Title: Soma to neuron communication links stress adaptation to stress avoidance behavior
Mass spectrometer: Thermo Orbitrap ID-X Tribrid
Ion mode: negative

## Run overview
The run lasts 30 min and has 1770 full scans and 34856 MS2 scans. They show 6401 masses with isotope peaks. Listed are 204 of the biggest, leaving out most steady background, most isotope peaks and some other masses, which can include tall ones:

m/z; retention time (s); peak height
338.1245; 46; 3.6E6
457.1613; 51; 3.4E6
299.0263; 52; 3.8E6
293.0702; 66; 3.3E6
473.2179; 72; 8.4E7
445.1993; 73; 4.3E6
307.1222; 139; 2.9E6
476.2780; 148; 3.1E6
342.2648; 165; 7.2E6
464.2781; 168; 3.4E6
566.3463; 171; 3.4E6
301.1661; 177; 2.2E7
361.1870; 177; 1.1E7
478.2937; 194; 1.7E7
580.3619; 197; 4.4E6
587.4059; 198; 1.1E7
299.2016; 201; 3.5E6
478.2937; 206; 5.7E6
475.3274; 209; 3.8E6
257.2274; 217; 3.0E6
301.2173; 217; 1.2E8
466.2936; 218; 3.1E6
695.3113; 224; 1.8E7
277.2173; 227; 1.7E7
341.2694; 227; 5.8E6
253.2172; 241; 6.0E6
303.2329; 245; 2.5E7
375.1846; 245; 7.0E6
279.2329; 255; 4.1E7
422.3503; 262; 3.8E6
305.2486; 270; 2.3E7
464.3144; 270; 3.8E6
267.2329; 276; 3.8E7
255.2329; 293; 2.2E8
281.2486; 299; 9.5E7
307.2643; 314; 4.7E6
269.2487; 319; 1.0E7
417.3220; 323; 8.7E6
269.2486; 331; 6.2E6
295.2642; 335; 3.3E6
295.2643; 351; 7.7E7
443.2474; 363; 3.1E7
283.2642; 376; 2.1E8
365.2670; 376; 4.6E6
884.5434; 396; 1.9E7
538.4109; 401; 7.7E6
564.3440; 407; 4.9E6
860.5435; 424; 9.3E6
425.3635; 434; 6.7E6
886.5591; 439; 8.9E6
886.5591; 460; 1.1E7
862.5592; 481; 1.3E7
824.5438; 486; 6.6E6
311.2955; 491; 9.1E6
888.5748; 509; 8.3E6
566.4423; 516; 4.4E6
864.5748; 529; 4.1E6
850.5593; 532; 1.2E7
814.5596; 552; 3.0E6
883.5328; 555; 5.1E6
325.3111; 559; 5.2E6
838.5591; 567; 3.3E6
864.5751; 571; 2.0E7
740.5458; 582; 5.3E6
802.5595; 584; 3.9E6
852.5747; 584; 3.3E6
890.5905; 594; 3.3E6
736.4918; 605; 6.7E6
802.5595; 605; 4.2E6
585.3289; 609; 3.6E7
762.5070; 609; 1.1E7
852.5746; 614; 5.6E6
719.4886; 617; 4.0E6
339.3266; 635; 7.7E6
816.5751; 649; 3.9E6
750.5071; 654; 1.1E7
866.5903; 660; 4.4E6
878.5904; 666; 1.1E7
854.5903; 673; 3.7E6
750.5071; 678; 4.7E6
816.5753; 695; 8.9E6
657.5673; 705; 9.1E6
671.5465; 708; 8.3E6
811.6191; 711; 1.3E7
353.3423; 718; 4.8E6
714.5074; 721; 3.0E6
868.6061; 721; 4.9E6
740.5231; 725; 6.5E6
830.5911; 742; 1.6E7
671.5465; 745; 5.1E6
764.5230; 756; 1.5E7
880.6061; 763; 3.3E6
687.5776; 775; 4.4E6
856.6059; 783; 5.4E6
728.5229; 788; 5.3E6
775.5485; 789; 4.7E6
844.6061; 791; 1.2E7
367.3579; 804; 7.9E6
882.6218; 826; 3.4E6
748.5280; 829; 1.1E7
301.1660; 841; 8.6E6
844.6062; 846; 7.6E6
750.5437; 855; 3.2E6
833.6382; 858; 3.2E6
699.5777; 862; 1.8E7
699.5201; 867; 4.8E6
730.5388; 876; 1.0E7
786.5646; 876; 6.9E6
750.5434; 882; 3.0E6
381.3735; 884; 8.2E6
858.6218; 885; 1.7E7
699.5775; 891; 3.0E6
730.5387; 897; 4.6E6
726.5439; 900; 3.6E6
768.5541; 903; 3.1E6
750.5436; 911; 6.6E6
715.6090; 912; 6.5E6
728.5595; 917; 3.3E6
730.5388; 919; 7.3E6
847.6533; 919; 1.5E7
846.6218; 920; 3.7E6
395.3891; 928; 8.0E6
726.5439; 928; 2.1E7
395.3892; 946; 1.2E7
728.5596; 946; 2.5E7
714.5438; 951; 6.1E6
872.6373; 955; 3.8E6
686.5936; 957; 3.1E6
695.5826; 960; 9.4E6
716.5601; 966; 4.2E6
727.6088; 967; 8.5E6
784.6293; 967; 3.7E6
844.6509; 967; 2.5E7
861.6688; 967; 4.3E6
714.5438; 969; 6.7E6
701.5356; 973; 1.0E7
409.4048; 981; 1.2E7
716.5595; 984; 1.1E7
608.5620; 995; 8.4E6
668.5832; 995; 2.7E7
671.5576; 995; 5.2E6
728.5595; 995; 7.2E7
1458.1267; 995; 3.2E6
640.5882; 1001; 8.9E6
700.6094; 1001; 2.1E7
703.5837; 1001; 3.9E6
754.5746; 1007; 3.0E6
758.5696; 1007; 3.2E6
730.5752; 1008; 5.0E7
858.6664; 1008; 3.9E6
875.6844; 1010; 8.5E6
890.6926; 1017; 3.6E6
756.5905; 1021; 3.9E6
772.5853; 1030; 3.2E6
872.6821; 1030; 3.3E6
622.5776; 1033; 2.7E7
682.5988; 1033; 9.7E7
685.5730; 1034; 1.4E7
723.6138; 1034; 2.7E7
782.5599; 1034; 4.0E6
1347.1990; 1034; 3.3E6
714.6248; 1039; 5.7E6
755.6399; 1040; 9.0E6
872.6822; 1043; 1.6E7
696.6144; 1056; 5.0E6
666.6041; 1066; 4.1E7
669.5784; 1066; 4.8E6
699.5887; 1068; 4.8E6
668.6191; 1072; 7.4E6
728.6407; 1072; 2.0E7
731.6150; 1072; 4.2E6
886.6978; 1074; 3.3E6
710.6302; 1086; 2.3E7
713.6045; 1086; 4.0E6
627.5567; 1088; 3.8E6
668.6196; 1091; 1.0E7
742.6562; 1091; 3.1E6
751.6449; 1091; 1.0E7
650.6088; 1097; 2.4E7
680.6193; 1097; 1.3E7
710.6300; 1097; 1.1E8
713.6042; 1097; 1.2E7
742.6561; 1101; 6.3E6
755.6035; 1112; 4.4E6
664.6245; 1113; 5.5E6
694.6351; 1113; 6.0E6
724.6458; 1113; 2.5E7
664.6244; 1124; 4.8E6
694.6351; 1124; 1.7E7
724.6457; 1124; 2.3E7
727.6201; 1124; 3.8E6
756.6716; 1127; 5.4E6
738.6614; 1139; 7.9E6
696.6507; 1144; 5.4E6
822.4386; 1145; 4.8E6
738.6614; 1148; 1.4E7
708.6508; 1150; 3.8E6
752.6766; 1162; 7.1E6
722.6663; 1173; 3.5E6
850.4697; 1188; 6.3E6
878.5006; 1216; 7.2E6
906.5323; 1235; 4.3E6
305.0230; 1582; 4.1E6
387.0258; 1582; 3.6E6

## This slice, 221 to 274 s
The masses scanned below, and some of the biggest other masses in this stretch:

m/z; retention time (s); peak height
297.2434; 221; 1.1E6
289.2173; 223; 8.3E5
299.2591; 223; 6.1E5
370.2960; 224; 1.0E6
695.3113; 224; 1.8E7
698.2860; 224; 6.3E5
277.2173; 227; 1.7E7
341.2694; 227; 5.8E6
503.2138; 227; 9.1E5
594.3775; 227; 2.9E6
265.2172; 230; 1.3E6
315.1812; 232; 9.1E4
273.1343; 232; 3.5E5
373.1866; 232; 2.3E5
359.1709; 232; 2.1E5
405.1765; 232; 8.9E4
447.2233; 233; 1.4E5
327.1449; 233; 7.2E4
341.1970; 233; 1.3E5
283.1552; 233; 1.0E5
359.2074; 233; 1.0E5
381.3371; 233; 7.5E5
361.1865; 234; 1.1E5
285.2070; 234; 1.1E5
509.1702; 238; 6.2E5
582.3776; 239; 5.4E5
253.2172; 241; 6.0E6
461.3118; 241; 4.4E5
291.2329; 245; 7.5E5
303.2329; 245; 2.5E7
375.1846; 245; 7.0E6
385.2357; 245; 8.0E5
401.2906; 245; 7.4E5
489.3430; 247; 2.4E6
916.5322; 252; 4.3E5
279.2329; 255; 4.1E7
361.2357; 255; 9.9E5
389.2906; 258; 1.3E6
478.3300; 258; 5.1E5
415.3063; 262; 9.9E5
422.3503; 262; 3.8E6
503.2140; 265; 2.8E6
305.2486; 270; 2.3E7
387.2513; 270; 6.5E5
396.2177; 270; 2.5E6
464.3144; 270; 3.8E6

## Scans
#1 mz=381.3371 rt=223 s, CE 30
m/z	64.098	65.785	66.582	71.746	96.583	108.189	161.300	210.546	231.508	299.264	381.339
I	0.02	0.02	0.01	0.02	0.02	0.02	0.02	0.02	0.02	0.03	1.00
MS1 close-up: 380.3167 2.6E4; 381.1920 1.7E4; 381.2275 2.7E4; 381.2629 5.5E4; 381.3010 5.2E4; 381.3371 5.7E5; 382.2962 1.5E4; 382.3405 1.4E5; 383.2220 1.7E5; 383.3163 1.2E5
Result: Composition C24H45O3-; not identified further. This scan alone may not settle the call.

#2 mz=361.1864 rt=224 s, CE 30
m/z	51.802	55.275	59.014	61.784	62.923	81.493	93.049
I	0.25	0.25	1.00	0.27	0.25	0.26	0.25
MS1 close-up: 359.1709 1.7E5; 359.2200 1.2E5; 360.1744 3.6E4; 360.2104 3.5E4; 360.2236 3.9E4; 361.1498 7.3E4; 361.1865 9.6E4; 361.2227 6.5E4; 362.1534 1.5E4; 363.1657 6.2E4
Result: Composition C17H29O8-; not identified further. Much of the strong signal is not assigned to this ion. The spectrum may be mixed.

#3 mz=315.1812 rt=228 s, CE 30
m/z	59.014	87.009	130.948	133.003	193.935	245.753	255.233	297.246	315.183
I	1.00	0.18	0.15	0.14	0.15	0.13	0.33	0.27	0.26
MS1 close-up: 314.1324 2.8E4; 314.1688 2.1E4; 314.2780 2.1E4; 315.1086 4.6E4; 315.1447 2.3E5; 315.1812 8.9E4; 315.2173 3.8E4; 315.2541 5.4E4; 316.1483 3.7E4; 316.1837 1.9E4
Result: Tentative composition C16H27O6-. This scan alone may not settle the call. The spectrum may be mixed.
Peak formulas, by exact mass:
  59.014: C2H3O2-
  87.009: C3H3O3-
  315.183: precursor

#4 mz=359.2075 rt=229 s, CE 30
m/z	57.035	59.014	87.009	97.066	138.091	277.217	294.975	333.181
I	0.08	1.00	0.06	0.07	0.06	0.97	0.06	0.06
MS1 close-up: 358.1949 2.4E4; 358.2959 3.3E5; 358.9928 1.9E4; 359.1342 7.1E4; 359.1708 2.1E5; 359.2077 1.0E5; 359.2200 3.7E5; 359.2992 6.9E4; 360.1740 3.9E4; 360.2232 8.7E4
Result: Tentative composition C18H31O7-. This scan alone may not settle the call. The spectrum may be mixed.
Peak formulas, by exact mass:
  57.035: C3H5O-
  59.014: C2H3O2-
  87.009: C3H3O3-
  97.066: C6H9O-

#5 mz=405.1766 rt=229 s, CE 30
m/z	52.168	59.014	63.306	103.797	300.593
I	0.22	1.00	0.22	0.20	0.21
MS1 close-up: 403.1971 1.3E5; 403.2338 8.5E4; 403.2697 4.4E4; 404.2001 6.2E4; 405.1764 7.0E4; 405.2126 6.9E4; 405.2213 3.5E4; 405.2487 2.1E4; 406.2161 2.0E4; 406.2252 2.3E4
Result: Tentative composition C18H29O10-. This scan alone may not settle the call. The spectrum may be mixed.
Peak formulas, by exact mass:
  59.014: C2H3O2-

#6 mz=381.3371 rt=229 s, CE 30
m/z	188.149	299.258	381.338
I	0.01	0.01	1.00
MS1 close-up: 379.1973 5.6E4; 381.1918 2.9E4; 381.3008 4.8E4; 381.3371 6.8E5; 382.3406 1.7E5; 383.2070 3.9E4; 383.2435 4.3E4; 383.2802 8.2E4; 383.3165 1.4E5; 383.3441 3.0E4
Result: Composition C24H45O3-; not identified further. This scan alone may not settle the call.

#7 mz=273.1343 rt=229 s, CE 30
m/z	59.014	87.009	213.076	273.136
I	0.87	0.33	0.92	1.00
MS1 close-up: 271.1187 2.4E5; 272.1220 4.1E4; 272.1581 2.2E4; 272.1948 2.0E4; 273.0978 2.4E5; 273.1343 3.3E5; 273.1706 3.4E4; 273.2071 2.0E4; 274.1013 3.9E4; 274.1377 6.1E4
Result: Composition C13H21O6-; not identified further.
Peak formulas, by exact mass:
  59.014: C2H3O2-
  87.009: C3H3O3-
  273.136: precursor

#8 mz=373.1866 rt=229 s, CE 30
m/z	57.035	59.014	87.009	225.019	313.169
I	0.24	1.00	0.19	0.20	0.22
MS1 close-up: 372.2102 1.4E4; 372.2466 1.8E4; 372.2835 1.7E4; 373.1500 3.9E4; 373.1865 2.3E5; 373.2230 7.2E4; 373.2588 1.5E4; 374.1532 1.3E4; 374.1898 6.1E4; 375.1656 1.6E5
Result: Tentative composition C18H29O8-.
Peak formulas, by exact mass:
  57.035: C3H5O-
  59.014: C2H3O2-
  87.009: C3H3O3-

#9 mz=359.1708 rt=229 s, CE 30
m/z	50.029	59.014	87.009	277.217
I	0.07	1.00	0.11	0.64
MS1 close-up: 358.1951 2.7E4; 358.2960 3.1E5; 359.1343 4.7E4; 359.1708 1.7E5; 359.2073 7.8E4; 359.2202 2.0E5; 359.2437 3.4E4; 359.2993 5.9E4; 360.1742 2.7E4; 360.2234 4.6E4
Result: Composition C17H27O8-; not identified further. This scan alone may not settle the call. The spectrum may be mixed.
Peak formulas, by exact mass:
  59.014: C2H3O2-
  87.009: C3H3O3-

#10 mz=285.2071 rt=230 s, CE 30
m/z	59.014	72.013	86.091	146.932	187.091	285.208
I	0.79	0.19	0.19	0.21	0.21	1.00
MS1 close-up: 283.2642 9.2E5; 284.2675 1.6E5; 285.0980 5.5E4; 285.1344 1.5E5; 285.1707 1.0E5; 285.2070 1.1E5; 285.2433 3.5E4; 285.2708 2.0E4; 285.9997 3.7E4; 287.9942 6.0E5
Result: Composition C16H29O4-; not identified further. The spectrum may be mixed.

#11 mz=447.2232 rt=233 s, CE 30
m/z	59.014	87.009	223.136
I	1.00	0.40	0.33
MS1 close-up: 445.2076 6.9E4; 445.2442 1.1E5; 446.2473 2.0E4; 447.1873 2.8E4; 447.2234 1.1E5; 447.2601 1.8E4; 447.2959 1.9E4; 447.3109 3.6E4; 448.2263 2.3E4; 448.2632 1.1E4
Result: Composition C21H35O10-; not identified further.
Peak formulas, by exact mass:
  59.014: C2H3O2-
  87.009: C3H3O3-

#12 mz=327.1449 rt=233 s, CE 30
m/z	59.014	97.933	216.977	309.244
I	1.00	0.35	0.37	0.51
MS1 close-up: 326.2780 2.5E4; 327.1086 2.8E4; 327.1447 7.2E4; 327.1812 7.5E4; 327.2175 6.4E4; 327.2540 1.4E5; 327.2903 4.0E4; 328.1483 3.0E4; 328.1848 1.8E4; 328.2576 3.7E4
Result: Tentative composition C16H23O7-. This scan alone may not settle the call. The spectrum may be mixed.

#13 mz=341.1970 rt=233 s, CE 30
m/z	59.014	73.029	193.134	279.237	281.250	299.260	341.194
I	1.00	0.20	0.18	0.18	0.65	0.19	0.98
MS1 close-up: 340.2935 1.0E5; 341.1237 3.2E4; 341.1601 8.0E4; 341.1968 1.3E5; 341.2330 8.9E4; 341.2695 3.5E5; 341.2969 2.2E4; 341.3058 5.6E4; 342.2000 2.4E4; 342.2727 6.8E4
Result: No confident match or formula. The spectrum may be mixed.

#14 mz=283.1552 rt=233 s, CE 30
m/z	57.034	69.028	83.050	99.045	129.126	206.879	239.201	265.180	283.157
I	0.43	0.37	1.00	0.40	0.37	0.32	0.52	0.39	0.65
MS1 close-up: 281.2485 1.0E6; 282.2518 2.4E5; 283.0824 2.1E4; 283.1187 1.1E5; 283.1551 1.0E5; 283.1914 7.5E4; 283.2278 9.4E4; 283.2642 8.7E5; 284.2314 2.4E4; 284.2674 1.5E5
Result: Composition C15H23O5-; not identified further. This scan alone may not settle the call. The spectrum may be mixed.

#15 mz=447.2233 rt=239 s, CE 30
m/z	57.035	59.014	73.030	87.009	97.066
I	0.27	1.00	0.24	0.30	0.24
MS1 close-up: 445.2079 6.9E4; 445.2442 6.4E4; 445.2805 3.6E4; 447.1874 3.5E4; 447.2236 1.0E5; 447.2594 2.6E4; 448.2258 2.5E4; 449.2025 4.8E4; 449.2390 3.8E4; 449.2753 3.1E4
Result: Composition C21H35O10-; not identified further. Class: Prenol lipids.
Peak formulas, by exact mass:
  57.035: C3H5O-
  59.014: C2H3O2-
  73.030: C3H5O2-
  87.009: C3H3O3-
  97.066: C6H9O-

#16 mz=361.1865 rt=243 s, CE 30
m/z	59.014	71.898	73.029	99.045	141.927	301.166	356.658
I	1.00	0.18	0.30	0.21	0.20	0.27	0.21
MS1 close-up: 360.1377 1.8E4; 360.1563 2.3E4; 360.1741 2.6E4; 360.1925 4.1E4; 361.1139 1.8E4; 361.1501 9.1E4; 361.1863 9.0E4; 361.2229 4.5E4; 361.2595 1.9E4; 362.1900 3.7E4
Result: Composition C17H29O8-; not identified further.
Peak formulas, by exact mass:
  59.014: C2H3O2-
  73.029: C3H5O2-
  99.045: C5H7O2-
  301.166: C15H25O6-

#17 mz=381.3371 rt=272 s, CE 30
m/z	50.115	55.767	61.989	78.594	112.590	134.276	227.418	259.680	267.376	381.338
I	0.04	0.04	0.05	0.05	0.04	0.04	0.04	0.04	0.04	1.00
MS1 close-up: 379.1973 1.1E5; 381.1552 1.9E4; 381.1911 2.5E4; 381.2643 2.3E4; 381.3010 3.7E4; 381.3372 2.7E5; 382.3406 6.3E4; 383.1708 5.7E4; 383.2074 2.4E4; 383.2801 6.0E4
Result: Tentative composition C24H45O3-. This scan alone may not settle the call.

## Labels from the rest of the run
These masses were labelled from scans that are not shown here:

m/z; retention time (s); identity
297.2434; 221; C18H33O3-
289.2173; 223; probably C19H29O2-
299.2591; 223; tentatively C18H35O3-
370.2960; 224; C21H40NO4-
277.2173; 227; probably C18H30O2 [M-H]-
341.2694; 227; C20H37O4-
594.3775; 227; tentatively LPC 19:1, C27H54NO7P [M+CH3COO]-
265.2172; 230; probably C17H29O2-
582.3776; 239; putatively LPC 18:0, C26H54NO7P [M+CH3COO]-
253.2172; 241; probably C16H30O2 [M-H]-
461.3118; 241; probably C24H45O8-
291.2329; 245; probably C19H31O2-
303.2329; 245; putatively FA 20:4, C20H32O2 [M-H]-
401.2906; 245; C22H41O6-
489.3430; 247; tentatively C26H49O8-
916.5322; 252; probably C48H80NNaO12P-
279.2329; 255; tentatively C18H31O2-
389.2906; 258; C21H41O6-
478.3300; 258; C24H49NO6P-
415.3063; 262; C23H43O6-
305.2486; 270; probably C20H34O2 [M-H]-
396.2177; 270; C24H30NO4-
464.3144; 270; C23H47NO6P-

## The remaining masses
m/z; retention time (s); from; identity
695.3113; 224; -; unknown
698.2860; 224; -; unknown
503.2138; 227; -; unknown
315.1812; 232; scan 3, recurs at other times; tentatively C16H27O6- (the spectrum may be mixed) (perhaps background, or a peak's tail)
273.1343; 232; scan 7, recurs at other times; C13H21O6- (perhaps background, or a peak's tail)
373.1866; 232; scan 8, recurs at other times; tentatively C18H29O8- (perhaps background, or a peak's tail)
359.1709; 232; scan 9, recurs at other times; probably C17H27O8- (the spectrum may be mixed) (perhaps background, or a peak's tail)
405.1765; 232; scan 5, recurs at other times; tentatively C18H29O10- (the spectrum may be mixed) (perhaps background, or a peak's tail)
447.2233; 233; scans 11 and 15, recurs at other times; C21H35O10- (perhaps background, or a peak's tail)
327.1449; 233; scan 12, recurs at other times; tentatively C16H23O7- (the spectrum may be mixed) (perhaps background, or a peak's tail)
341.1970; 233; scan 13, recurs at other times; unknown (perhaps background, or a peak's tail)
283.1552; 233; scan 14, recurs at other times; probably C15H23O5- (the spectrum may be mixed) (perhaps background, or a peak's tail)
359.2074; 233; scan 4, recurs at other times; tentatively C18H31O7- (the spectrum may be mixed) (perhaps background, or a peak's tail)
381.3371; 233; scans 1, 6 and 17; probably C24H45O3-
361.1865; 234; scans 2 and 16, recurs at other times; probably C17H29O8- (the spectrum may be mixed) (perhaps background, or a peak's tail)
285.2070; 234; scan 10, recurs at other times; probably C16H29O4- (the spectrum may be mixed) (perhaps background, or a peak's tail)
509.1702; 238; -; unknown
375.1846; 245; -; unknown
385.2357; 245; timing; probably [M-H+CH3COONa]- of the molecule that gives 303.2329 (putatively FA 20:4)
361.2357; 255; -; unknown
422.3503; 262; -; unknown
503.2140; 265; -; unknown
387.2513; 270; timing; probably [M-H+CH3COONa]- of the molecule that gives 305.2486 (C20H34O2)

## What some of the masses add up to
- At 245 s, 2 masses probably come from one molecule, putatively FA 20:4 (C20H32O2): 303.2329 [M-H]- and 385.2357 [M-H+CH3COONa]-.
- At 270 s, 2 masses probably come from one molecule, C20H34O2: 305.2486 [M-H]- and 387.2513 [M-H+CH3COONa]-.